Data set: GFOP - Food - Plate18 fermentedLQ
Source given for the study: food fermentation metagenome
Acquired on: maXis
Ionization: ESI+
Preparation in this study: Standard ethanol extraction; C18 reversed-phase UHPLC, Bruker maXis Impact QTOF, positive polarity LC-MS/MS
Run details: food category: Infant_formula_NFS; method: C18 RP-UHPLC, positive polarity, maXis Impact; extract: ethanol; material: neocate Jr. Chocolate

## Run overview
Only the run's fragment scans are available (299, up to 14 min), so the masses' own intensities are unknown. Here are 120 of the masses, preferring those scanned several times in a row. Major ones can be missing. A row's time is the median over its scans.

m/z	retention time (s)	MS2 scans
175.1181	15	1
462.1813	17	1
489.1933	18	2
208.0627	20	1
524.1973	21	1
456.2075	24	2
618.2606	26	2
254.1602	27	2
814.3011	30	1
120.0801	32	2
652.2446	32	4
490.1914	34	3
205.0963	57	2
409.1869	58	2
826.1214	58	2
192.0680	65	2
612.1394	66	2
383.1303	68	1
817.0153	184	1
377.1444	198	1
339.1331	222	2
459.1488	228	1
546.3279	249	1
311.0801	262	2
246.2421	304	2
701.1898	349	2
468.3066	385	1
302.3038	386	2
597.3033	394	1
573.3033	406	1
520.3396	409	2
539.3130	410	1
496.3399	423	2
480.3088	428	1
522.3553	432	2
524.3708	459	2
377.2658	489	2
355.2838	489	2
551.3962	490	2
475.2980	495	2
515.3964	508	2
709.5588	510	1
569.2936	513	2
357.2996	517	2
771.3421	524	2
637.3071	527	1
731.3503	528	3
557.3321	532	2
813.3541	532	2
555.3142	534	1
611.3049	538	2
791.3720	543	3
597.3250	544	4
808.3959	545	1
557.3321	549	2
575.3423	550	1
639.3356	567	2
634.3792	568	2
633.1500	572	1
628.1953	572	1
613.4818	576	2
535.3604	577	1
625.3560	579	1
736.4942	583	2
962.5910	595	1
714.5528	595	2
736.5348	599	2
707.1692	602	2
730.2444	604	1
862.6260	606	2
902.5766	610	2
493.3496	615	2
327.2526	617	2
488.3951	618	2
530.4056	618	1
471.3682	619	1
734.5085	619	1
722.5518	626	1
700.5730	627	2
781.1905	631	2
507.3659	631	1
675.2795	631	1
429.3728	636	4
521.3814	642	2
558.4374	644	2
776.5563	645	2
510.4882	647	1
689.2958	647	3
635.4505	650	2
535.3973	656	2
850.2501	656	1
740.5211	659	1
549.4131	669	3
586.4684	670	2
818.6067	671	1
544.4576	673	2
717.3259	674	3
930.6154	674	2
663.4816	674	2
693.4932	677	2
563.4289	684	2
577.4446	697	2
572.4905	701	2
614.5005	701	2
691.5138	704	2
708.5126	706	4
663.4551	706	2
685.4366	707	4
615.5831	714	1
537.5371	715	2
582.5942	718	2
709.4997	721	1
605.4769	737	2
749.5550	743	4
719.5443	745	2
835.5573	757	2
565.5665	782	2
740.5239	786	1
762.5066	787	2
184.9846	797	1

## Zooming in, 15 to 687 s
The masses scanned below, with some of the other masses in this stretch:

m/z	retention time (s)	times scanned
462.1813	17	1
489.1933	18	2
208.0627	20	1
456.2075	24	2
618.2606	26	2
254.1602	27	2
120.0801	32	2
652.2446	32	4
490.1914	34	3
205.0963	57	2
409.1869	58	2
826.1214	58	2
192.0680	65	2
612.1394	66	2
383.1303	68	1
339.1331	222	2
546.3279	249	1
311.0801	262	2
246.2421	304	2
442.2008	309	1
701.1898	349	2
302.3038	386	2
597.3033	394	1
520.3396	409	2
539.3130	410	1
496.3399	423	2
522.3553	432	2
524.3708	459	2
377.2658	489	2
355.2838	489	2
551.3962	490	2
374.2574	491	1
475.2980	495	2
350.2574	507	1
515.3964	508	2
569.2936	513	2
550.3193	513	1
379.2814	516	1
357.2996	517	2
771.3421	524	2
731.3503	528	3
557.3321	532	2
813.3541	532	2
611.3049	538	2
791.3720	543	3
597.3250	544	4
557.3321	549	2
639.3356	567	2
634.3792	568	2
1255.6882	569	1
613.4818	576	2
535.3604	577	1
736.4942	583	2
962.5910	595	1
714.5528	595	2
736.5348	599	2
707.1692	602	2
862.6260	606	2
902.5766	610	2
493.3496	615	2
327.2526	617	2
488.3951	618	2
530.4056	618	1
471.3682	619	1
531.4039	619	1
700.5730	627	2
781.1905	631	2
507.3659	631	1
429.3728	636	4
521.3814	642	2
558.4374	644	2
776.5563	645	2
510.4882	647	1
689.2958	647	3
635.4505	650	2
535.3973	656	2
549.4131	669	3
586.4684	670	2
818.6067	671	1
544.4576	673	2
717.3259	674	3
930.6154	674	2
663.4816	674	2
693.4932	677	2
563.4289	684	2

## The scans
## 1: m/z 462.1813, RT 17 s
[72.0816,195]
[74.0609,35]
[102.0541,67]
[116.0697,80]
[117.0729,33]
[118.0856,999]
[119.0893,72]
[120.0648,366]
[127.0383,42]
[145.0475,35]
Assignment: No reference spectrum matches. Formula: undetermined. Fragments with one fitting formula: 120.0648 C4H10NO3+, 118.0856 C5H12NO2+, 116.0697 C5H10NO2+, 102.0541 C4H8NO2+, 72.0816 C4H10N+.

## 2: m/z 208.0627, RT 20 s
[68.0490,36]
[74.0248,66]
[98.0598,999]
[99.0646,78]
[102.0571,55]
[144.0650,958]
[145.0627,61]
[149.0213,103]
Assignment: Tentatively N-Acetylmethionine sulfoxide, CC(=O)NC(CCS(C)=O)C(=O)O (C7H13NO4S, [M+H]+). Confidence 0.56. Class: Carboxylic acids and derivatives.
Peak formulas, by exact mass: 144.0650: C6H10NO3+ loss of CH4OS; 98.0598: C5H8NO+; 74.0248: C2H4NO2+
Structure candidates for C7H13NO4S [M+H]+, most likely first: N-Acetylmethionine sulfoxide, CC(=O)NC(CCS(C)=O)C(=O)O, p=56%; not listed, p=44%

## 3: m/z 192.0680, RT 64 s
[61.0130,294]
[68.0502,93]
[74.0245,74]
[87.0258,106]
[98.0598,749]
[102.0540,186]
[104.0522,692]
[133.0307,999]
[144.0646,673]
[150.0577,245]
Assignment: Putatively N-acetyl-dl-methionine (C7H13NO3S, [M+H]+): CSCCC(NC(C)=O)C(=O)O Could also be CCCC(=O)NC(CS)C(=O)O. Belongs to Organic acids and derivatives > Carboxylic acids and derivatives.
Peak formulas, by exact mass: 150.0577: C5H12NO2S+ loss of C2H2O; 144.0646: C6H10NO3+ loss of CH4S; 133.0307: C5H9O2S+ loss of C2H5NO; 104.0522: C4H10NS+ loss of C3H4O3; 102.0540: C4H8NO2+ loss of C3H6OS; 98.0598: C5H8NO+ loss of C2H6O2S; 87.0258: C4H7S+; 74.0245: C2H4NO2+; 68.0502: C4H6N+

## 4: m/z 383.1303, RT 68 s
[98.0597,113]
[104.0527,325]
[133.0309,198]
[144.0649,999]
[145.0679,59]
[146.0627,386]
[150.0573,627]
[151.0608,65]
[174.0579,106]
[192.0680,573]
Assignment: Comes out with scan 3, and together they fit one molecule, C7H13NO3S, as [M+H]+ there and [2M+H]+ here. Likely N-acetyl-dl-methionine, CSCCC(NC(C)=O)C(=O)O (C7H13NO3S, [2M+H]+). Confidence 0.85. Class: Carboxylic acids and derivatives. This ion alone may not settle the call.
Peak formulas, by exact mass: 192.0680: C7H14NO3S+; 174.0579: C7H12NO2S+ (piece *C(=O)C(CCSC)NC(C)=O); 150.0573: C5H12NO2S+ (piece *NC(CCSC)C(=O)O); 146.0627: C6H12NOS+ (piece *C(CCSC)NC(C)=O); 144.0649: C6H10NO3+ (piece *CCC(NC(C)=O)C(=O)O); 133.0309: C5H9O2S+ (piece *C(CCSC)C(=O)O); 104.0527: C4H10NS+; 98.0597: C5H8NO+

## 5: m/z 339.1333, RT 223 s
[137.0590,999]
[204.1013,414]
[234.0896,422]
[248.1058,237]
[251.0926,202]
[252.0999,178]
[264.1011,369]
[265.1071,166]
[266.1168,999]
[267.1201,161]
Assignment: Tentatively COc1cc(C2NC(C(=O)O)Cc3c2[nH]c2ccccc32)ccc1O or a related isomer (C19H18N2O4, [M+H]+). Confidence 0.52. Class: Harmala alkaloids.
Peak formulas, by exact mass: 266.1168: C17H16NO2+ loss of C2H3NO2; 264.1011: C17H14NO2+ loss of C2H5NO2; 252.0999: C16H14NO2+ loss of C3H5NO2; 248.1058: C17H14NO+ loss of C2H5NO3; 234.0896: C16H12NO+; 204.1013: C12H14NO2+; 137.0590: C8H9O2+
Structure candidates for C19H18N2O4 [M+H]+, most likely first: COc1cc(C2NC(C(=O)O)Cc3c2[nH]c2ccccc32)ccc1O, p=36%; COc1ccc(C2NC(C(=O)O)Cc3c2[nH]c2ccccc32)cc1O, p=19%; not listed, p=45%

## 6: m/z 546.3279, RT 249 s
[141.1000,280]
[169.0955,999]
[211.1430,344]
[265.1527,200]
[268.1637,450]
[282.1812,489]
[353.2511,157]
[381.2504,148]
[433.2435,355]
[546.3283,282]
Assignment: Tentatively CCC(C)C(N)C(=O)N1CCCC1C(=O)NC(C)C(=O)NC(C(=O)NC(Cc1ccccc1)C(=O)O)C(C)C or a related isomer (C28H43N5O6, [M+H]+). Confidence 0.52. Class: Polypeptides. A better scan would help confirm this.
Peak formulas, by exact mass: 546.3283: C28H44N5O6+ (precursor); 282.1812: C14H24N3O3+; 268.1637: C13H22N3O3+; 265.1527: C14H21N2O3+; 211.1430: C11H19N2O2+
Structure candidates for C28H43N5O6 [M+H]+, most likely first: CCC(C)C(N)C(=O)N1CCCC1C(=O)NC(C)C(=O)NC(C(=O)NC(Cc1ccccc1)C(=O)O)C(C)C, p=37%; CC(C)CC(N)C(=O)N1CCCC1C(=O)NC(C)C(=O)NC(C(=O)NC(Cc1ccccc1)C(=O)O)C(C)C (in silico), p=3%; not listed, p=60%

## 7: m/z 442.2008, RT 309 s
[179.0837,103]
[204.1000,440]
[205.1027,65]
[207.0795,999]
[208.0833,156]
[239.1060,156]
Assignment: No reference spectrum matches. Ranked ion formulas (unconfirmed): C20H32N3O6S+, score 0.11.

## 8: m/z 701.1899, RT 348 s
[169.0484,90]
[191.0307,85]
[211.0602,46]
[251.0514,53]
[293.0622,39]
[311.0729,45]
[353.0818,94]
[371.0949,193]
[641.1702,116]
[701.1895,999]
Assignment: Ion C28H38NaO19+, likely [M+Na]+ of C28H38O19; structure open. Confidence 0.98. Class: Organooxygen compounds.
Peak formulas, by exact mass: 701.1895: C28H38NaO19+ (precursor); 251.0514: C10H12NaO6+; 211.0602: C10H11O5+; 191.0307: C8H8NaO4+; 169.0484: C8H9O4+
Structure candidates for C28H38O19 [M+Na]+, most likely first: Sucrose octaacetate, CC(=O)OCC1OC(OC2(COC(C)=O)OC(COC(C)=O)C(OC(C)=O)C2OC(C)=O)C(OC(C)=O)C(OC(C)=O)C1OC(C)=O, p=25%; Cellobiose octaacetate, CC(=O)OCC1OC(OC2C(COC(C)=O)OC(OC(C)=O)C(OC(C)=O)C2OC(C)=O)C(OC(C)=O)C(OC(C)=O)C1OC(C)=O, p=17%; CC(=O)OCC1OC(OC2C(OC(C)=O)C(COC(C)=O)OC(OC(C)=O)C2OC(C)=O)C(OC(C)=O)C(OC(C)=O)C1OC(C)=O, p=16%; CC(=O)OCC1OC(OC2OC(COC(C)=O)C(OC(C)=O)C(OC(C)=O)C2OC(C)=O)C(OC(C)=O)C(OC(C)=O)C1OC(C)=O, p=11%; Beta-gentiobiose octaacetate, CC(=O)OCC1OC(OCC2OC(OC(C)=O)C(OC(C)=O)C(OC(C)=O)C2OC(C)=O)C(OC(C)=O)C(OC(C)=O)C1OC(C)=O, p=7%; not listed, p=24%

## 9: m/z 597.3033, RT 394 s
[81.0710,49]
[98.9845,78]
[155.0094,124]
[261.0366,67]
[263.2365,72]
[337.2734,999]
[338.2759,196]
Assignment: A weak lead: LPI 18:2, C27H49O12P, [M+H]+. Confidence 0.66.
Peak formulas, by exact mass: 337.2734: C21H37O3+; 263.2365: C18H31O+; 155.0094: C3H8O5P+; 98.9845: H4O4P+; 81.0710: C6H9+

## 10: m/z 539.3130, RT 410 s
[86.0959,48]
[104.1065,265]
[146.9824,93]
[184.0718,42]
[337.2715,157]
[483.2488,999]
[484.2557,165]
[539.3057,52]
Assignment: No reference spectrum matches. Ranked ion formulas (unconfirmed): C32H44KN4O+, score 0.61. Top candidate: [M+K]+ of C32H44N4O. Under C32H44KN4O+: assigned ions: 483.2488 C28H36KN4O+, 104.1065 C5H14NO+, 86.0959 C5H12N+. Losses from the precursor: C4H8 to 483.2488.

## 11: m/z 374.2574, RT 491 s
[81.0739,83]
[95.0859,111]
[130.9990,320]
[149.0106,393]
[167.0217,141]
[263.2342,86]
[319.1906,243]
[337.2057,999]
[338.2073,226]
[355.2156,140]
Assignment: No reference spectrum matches. Formula: undetermined. Fragments with one fitting formula: 95.0859 C7H11+.

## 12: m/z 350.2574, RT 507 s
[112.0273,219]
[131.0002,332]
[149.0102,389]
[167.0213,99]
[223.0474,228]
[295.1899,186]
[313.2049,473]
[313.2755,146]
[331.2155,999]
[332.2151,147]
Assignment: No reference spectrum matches. Formula: undetermined.

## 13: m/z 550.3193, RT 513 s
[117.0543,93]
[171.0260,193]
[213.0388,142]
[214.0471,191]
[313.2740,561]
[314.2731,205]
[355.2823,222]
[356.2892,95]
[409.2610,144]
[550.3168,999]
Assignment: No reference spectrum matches. Formula: undetermined. Fragments with one fitting formula: 117.0543 C5H9O3+.

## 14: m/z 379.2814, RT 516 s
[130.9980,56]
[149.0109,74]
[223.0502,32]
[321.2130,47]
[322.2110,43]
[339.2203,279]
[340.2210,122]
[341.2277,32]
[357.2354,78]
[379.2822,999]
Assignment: Ion formula C21H40NaO4+; adduct and structure open. This ion alone may not settle the call.

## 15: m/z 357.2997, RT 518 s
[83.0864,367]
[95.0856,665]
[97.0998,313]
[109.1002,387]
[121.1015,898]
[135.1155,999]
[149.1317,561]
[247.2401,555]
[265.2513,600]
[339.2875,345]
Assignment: [M+H]+ of MG 18:1, C21H40O4; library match, given at the level the spectrum supports. The chain is known only by its carbons and double bonds. Compound class: monoacylglycerol.
Peak formulas, by exact mass: 339.2875: C21H39O3+ loss of H2O; 265.2513: C18H33O+ loss of C3H8O3; 247.2401: C18H31+; 149.1317: C11H17+; 135.1155: C10H15+; 121.1015: C9H13+; 109.1002: C8H13+; 97.0998: C7H13+; 95.0856: C7H11+; 83.0864: C6H11+

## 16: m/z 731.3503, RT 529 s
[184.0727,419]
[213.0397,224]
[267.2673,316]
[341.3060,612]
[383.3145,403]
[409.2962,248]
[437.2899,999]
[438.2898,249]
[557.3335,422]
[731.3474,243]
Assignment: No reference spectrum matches. Formula: undetermined.

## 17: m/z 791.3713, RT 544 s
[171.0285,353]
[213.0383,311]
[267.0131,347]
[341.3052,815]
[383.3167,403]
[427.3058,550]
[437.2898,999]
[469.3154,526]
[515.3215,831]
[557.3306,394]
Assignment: Tentatively CCCCCCCCCCCCCCCCCC(=O)OCC(COC(=O)C(OC(C)=O)C(OC(C)=O)C(=O)O)OC(=O)C(OC(C)=O)C(OC(C)=O)C(=O)O or a related isomer (C37H58O18, [M+H]+). Confidence 0.56. Class: Carboxylic acids and derivatives.
Peak formulas, by exact mass: 557.3306: C29H49O10+; 515.3215: C27H47O9+; 469.3154: C26H45O7+; 437.2898: C25H41O6+; 427.3058: C24H43O6+; 383.3167: C23H43O4+; 341.3052: C21H41O3+; 267.0131: C11H7O8+; 213.0383: C9H9O6+; 171.0285: C7H7O5+

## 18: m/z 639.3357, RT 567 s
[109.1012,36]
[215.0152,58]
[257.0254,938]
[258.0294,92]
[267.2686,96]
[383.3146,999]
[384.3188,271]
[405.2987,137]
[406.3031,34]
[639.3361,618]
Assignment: Tentatively CCCCCCCCCCCCCCCCCC(=O)OCC(COC(=O)C(OC(C)=O)C(OC(C)=O)C(=O)O)OC(C)=O or a related isomer (C31H52O12, [M+Na]+). Confidence 0.63. Class: Carboxylic acids and derivatives.
Peak formulas, by exact mass: 639.3361: C31H52NaO12+ (precursor); 267.2686: C18H35O+; 257.0254: C8H10NaO8+; 215.0152: C6H8NaO7+

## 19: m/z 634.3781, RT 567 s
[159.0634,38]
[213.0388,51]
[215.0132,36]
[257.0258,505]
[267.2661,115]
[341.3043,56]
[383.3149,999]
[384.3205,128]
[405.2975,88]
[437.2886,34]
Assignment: Elutes with scan 18, and together they fit one molecule, C31H52O12, as [M+Na]+ there and [M+NH4]+ here. That would make the ion C31H56NO12+.
Peak formulas, by exact mass: 405.2975: C25H41O4+; 383.3149: C23H43O4+; 341.3043: C21H41O3+; 267.2661: C18H35O+; 213.0388: C9H9O6+
Structure candidates for C31H52O12 [M+NH4]+, most likely first: CCCCCCCCCCCCCCCCCC(=O)OCC(COC(=O)C(OC(C)=O)C(OC(C)=O)C(=O)O)OC(C)=O, p=45%; CCCCCCCCCCCCCCCCCC(=O)OCC(COC(C)=O)OC(=O)C(OC(C)=O)C(OC(C)=O)C(=O)O (in silico), p=3%; not listed, p=52%

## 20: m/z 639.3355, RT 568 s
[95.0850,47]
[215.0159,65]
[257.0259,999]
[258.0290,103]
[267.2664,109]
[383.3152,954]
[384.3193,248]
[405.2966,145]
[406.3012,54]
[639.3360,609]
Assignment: Tentatively CCCCCCCCCCCCCCCCCC(=O)OCC(COC(=O)C(OC(C)=O)C(OC(C)=O)C(=O)O)OC(C)=O or a related isomer (C31H52O12, [M+Na]+). Confidence 0.63. Class: Carboxylic acids and derivatives.
Peak formulas, by exact mass: 639.3360: C31H52NaO12+ (precursor); 267.2664: C18H35O+; 257.0259: C8H10NaO8+; 215.0159: C6H8NaO7+; 95.0850: C7H11+

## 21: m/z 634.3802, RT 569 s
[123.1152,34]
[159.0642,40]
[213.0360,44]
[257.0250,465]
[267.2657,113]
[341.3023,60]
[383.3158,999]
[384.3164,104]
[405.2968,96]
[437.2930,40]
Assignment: Comes out with scan 18, and together they fit one molecule, C31H52O12, as [M+Na]+ there and [M+NH4]+ here. So this ion is probably C31H56NO12+.
Peak formulas, by exact mass: 405.2968: C25H41O4+; 383.3158: C23H43O4+; 341.3023: C21H41O3+; 267.2657: C18H35O+; 159.0642: C7H11O4+
Structure candidates for C31H52O12 [M+NH4]+, most likely first: CCCCCCCCCCCCCCCCCC(=O)OCC(COC(=O)C(OC(C)=O)C(OC(C)=O)C(=O)O)OC(C)=O, p=45%; CCCCCCCCCCCCCCCCCC(=O)OCC(COC(C)=O)OC(=O)C(OC(C)=O)C(OC(C)=O)C(=O)O (in silico), p=3%; not listed, p=52%

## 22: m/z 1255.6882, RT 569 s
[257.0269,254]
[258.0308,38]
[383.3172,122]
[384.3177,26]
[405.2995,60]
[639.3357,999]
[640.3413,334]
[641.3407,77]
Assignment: Appears at about the same time as scan 18, and the two masses fit one molecule, C31H52O12, as [M+Na]+ there and [2M+Na]+ here. That would make the ion C62H104NaO24+.

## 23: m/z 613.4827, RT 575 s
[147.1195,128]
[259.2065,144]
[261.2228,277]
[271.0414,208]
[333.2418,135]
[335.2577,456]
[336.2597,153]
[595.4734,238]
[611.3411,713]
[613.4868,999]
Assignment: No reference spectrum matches. Formula: undetermined. Losses from the precursor: H2O to 595.4734.

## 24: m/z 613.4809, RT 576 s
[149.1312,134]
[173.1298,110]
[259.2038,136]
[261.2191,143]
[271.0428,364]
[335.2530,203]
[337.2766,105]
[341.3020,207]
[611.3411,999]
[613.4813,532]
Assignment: Ion formula probably C39H65O5+. Much of the strong signal is not assigned to this ion.

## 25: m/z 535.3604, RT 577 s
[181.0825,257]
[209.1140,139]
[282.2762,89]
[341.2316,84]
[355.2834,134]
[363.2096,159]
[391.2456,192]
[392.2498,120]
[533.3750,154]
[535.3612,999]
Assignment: Ion formula probably C29H52NaO7+.
Peak formulas, by exact mass: 535.3612: C29H52NaO7+ (precursor); 391.2456: C21H36NaO5+; 209.1140: C10H18NaO3+; 181.0825: C8H14NaO3+

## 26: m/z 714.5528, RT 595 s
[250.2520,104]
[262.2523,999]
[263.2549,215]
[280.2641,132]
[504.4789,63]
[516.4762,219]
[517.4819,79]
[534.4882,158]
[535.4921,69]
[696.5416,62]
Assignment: A weak lead: HexCer 34:2;O3, C40H75NO9, [M+H]+. Confidence 0.53.
Peak formulas, by exact mass: 696.5416: C40H74NO8+ loss of H2O; 534.4882: C34H64NO3+; 516.4762: C34H62NO2+; 504.4789: C33H62NO2+; 280.2641: C18H34NO+; 262.2523: C18H32N+; 250.2520: C17H32N+

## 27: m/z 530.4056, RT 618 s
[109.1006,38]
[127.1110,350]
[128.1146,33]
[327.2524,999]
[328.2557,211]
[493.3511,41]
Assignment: Ion C29H56NO7+, likely [M+NH4]+ of C29H52O7; structure open. Confidence 0.96. Class: Glycerolipids.
Peak formulas, by exact mass: 327.2524: C19H35O4+; 127.1110: C8H15O+

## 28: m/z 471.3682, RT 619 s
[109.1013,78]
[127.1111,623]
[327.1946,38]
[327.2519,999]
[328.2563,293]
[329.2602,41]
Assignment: Ion formula probably C27H51O6+.
Peak formulas, by exact mass: 327.2519: C19H35O4+; 127.1111: C8H15O+; 109.1013: C8H13+

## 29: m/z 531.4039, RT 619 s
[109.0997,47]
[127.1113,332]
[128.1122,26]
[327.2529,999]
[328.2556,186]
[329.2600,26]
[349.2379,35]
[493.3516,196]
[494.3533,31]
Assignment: Ion formula probably C29H56NO7+.

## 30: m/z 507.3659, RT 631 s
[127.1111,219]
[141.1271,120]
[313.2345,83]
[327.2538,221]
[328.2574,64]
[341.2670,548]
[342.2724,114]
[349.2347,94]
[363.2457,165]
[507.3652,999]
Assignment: Ion formula probably C28H52NaO6+.
Peak formulas, by exact mass: 507.3652: C28H52NaO6+ (precursor); 349.2347: C19H34NaO4+; 327.2538: C19H35O4+; 141.1271: C9H17O+; 127.1111: C8H15O+

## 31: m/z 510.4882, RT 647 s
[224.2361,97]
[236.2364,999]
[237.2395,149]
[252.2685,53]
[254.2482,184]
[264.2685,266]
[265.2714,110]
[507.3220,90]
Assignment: A weak lead: Cer 32:1;O2, C32H63NO3, [M+H]+. Confidence 0.60.
Peak formulas, by exact mass: 264.2685: C18H34N+; 254.2482: C16H32NO+; 252.2685: C17H34N+; 236.2364: C16H30N+; 224.2361: C15H30N+

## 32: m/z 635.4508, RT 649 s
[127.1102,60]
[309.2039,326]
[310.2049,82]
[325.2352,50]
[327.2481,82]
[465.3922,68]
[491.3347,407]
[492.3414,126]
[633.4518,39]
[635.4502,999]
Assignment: Ion formula probably C35H64NaO8+.
Peak formulas, by exact mass: 635.4502: C35H64NaO8+ (precursor); 491.3347: C27H48NaO6+; 327.2481: C17H36NaO4+; 127.1102: C8H15O+

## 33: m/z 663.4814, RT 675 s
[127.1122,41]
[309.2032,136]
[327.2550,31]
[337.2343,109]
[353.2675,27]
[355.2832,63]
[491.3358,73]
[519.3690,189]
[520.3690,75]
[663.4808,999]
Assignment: Ion C37H68NaO8+, likely [M+Na]+ of C37H68O8; structure open. Confidence 0.93.
Peak formulas, by exact mass: 663.4808: C37H68NaO8+ (precursor); 491.3358: C27H48NaO6+; 127.1122: C8H15O+

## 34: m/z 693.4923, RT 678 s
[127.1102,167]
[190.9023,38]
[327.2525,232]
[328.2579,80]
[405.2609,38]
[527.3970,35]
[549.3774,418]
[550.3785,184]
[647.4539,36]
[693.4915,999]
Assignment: Tentatively CCCCCCCC(=O)OCC(COCC(COC(=O)CCCCCCC)OC(=O)CCCCCCC)OC(=O)CCCCCCC (C38H70O9, [M+Na]+). Confidence 0.60. Class: Glycerolipids.
Peak formulas, by exact mass: 693.4915: C38H70NaO9+ (precursor); 549.3774: C30H54NaO7+; 405.2609: C22H38NaO5+; 327.2525: C19H35O4+; 127.1102: C8H15O+
Structure candidates for C38H70O9 [M+Na]+, most likely first: CCCCCCCC(=O)OCC(COCC(COC(=O)CCCCCCC)OC(=O)CCCCCCC)OC(=O)CCCCCCC, p=60%; CCCCCCCC(=O)OCC(O)CC(CCCCCC)C(=O)OC(COC(=O)CCCCCCC)COC(=O)CCCCCCC, p=6%; not listed, p=34%

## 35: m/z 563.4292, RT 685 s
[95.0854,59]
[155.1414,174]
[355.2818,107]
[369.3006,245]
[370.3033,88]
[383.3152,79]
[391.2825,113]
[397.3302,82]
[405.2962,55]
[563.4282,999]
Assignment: Ion C32H60NaO6+, likely [M+Na]+ of C32H60O6; structure open. Confidence 0.97. Class: Glycerolipids.
Peak formulas, by exact mass: 563.4282: C32H60NaO6+ (precursor); 405.2962: C23H42NaO4+; 391.2825: C22H40NaO4+; 383.3152: C23H43O4+; 369.3006: C22H41O4+; 155.1414: C10H19O+; 95.0854: C7H11+

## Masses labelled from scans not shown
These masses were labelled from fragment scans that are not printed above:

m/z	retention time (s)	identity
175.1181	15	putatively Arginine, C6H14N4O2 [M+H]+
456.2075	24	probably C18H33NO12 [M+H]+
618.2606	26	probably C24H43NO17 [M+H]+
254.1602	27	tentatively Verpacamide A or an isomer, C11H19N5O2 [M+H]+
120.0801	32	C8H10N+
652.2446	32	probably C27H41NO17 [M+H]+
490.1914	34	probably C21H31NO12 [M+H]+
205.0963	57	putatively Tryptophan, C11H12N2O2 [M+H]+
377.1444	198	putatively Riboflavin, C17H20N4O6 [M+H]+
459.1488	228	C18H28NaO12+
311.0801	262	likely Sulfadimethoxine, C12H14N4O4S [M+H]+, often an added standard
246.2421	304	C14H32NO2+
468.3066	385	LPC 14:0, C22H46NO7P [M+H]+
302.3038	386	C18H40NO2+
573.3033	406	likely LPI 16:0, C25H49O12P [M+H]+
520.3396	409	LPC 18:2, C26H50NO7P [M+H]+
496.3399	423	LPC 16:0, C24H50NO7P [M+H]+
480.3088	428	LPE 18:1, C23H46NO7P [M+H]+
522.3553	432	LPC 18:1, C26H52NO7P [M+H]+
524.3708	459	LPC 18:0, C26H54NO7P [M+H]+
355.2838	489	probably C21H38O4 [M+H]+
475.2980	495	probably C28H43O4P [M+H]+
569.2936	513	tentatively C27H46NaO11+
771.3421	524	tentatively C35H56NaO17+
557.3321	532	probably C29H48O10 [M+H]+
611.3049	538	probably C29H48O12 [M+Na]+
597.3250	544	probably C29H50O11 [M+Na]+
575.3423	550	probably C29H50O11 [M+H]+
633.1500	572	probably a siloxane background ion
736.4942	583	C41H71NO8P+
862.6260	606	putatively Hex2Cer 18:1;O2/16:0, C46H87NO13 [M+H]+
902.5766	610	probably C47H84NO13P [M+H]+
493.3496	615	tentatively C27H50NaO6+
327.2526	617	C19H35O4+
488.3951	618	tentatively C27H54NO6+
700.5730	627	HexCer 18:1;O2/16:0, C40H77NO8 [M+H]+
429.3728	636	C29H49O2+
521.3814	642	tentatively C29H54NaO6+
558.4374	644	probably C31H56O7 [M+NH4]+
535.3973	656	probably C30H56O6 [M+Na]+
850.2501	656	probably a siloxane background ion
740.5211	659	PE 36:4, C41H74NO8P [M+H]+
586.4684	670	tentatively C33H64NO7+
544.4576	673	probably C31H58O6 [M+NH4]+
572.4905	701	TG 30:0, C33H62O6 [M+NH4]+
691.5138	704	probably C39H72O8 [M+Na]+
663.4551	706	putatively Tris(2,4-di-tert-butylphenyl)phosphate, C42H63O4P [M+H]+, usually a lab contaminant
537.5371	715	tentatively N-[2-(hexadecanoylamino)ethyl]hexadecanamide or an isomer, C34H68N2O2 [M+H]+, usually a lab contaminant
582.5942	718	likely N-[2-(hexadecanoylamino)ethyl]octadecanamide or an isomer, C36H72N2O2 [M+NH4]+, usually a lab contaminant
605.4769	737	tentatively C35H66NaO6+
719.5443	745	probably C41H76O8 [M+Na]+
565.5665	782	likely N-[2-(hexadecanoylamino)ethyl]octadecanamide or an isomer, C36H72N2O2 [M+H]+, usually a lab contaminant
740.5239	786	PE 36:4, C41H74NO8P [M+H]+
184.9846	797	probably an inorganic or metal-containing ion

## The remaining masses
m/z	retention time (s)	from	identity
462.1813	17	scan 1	unknown
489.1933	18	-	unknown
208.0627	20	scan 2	tentatively N-Acetylmethionine sulfoxide, C7H13NO4S [M+H]+
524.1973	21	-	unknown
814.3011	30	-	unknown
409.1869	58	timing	probably [2M+H]+ of the molecule that gives 205.0963 (putatively Tryptophan)
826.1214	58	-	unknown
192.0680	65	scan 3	putatively N-acetyl-dl-methionine or an isomer, C7H13NO3S [M+H]+
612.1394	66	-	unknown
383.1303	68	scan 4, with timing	probably [2M+H]+ of the molecule that gives 192.0680 (putatively N-acetyl-dl-methionine or an isomer)
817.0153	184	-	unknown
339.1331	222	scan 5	tentatively COc1cc(C2NC(C(=O)O)Cc3c2[nH]c2ccccc32)ccc1O or an isomer, C19H18N2O4 [M+H]+
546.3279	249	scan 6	tentatively CCC(C)C(N)C(=O)N1CCCC1C(=O)NC(C)C(=O)NC(C(=O)NC(Cc1ccccc1)C(=O)O)C(C)C or an isomer, C28H43N5O6 [M+H]+
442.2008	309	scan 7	unknown
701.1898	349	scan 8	probably C28H38O19 [M+Na]+
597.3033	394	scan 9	tentatively LPI 18:2, C27H49O12P [M+H]+
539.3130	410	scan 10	unknown
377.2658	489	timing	probably [M+Na]+ of the molecule that gives 355.2838 (C21H38O4)
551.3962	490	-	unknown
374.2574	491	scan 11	unknown
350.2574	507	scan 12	unknown
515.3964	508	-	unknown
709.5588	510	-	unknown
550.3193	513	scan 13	unknown
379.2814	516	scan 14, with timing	probably [M+Na]+ of the molecule that gives 357.2996 (putatively MG 18:1)
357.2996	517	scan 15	putatively MG 18:1, C21H40O4 [M+H]+
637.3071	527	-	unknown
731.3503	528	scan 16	unknown
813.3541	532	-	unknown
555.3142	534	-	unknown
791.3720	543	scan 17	tentatively CCCCCCCCCCCCCCCCCC(=O)OCC(COC(=O)C(OC(C)=O)C(OC(C)=O)C(=O)O)OC(=O)C(OC(C)=O)C(OC(C)=O)C(=O)O or an isomer, C37H58O18 [M+H]+
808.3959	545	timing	probably [M+NH4]+ of the molecule that gives 791.3720 (C37H58O18)
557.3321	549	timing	probably [M+H-H2O]+ of the molecule that gives 575.3423 (C29H50O11)
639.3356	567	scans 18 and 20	tentatively CCCCCCCCCCCCCCCCCC(=O)OCC(COC(=O)C(OC(C)=O)C(OC(C)=O)C(=O)O)OC(C)=O or an isomer, C31H52O12 [M+Na]+
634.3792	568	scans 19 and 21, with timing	probably [M+NH4]+ of the molecule that gives 639.3356 (C31H52O12)
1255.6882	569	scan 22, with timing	probably [2M+Na]+ of the molecule that gives 639.3356 (C31H52O12)
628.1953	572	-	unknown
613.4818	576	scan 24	tentatively C39H65O5+ (the spectrum may be mixed)
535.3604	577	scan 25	tentatively C29H52NaO7+
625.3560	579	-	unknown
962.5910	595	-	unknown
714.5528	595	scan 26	tentatively HexCer 34:2;O3, C40H75NO9 [M+H]+
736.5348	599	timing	probably [M+Na]+ of the molecule that gives 714.5528 (tentatively HexCer 34:2;O3)
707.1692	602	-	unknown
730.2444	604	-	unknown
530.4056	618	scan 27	probably C29H52O7 [M+NH4]+
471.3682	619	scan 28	tentatively C27H51O6+
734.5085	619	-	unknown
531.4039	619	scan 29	perhaps an isotope peak of C29H56NO7+
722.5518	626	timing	probably [M+Na]+ of the molecule that gives 700.5730 (HexCer 18:1;O2/16:0)
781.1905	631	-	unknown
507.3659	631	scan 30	tentatively C28H52NaO6+
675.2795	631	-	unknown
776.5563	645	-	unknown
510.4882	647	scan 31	tentatively Cer 32:1;O2, C32H63NO3 [M+H]+
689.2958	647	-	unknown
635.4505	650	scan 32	tentatively C35H64NaO8+
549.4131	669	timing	probably [M+Na]+ of the molecule that gives 544.4576 (C31H58O6)
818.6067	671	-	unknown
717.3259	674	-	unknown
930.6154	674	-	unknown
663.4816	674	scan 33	probably C37H68O8 [M+Na]+
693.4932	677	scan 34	tentatively CCCCCCCC(=O)OCC(COCC(COC(=O)CCCCCCC)OC(=O)CCCCCCC)OC(=O)CCCCCCC, C38H70O9 [M+Na]+, usually a lab contaminant
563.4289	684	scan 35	probably C32H60O6 [M+Na]+
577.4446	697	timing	probably [M+Na]+ of the molecule that gives 572.4905 (TG 30:0)
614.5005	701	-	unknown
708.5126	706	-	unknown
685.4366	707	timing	probably [M+Na]+ of the molecule that gives 663.4551 (putatively Tris(2,4-di-tert-butylphenyl)phosphate), usually a lab contaminant
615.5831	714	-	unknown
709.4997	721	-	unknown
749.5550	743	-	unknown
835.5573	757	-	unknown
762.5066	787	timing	probably [M+Na]+ of the molecule that gives 740.5239 (PE 36:4)

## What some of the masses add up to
- At 57 s, 2 masses probably come from one molecule, putatively Tryptophan (C11H12N2O2): 205.0963 [M+H]+ and 409.1869 [2M+H]+.
- At 65 s, 2 masses probably come from one molecule, putatively N-acetyl-dl-methionine or an isomer (C7H13NO3S): 192.0680 [M+H]+ and 383.1303 [2M+H]+.
- At 489 s, 2 masses probably come from one molecule, C21H38O4: 355.2838 [M+H]+ and 377.2658 [M+Na]+.
- At 517 s, 2 masses probably come from one molecule, putatively MG 18:1 (C21H40O4): 357.2996 [M+H]+ and 379.2814 [M+Na]+.
- At 543 s, 2 masses probably come from one molecule, tentatively CCCCCCCCCCCCCCCCCC(=O)OCC(COC(=O)C(OC(C)=O)C(OC(C)=O)C(=O)O)OC(=O)C(OC(C)=O)C(OC(C)=O)C(=O)O or an isomer (C37H58O18): 791.3720 [M+H]+ and 808.3959 [M+NH4]+.
- At 550 s, 2 masses probably come from one molecule, C29H50O11: 575.3423 [M+H]+ and 557.3321 [M+H-H2O]+.
- At 567 s, 3 masses probably come from one molecule, tentatively CCCCCCCCCCCCCCCCCC(=O)OCC(COC(=O)C(OC(C)=O)C(OC(C)=O)C(=O)O)OC(C)=O or an isomer (C31H52O12): 639.3356 [M+Na]+, 634.3792 [M+NH4]+ and 1255.6882 [2M+Na]+.
- At 595 s, 2 masses probably come from one molecule, tentatively HexCer 34:2;O3 (C40H75NO9): 714.5528 [M+H]+ and 736.5348 [M+Na]+.
- At 627 s, 2 masses probably come from one molecule, HexCer 18:1;O2/16:0 (C40H77NO8): 700.5730 [M+H]+ and 722.5518 [M+Na]+.
- At 673 s, 2 masses probably come from one molecule, C31H58O6: 544.4576 [M+NH4]+ and 549.4131 [M+Na]+.
- At 701 s, 2 masses probably come from one molecule, TG 30:0 (C33H62O6): 572.4905 [M+NH4]+ and 577.4446 [M+Na]+.
- At 706 s, 2 masses probably come from one molecule, putatively Tris(2,4-di-tert-butylphenyl)phosphate (C42H63O4P), usually a lab contaminant: 663.4551 [M+H]+ and 685.4366 [M+Na]+.
- At 786 s, 2 masses probably come from one molecule, PE 36:4 (C41H74NO8P): 740.5239 [M+H]+ and 762.5066 [M+Na]+.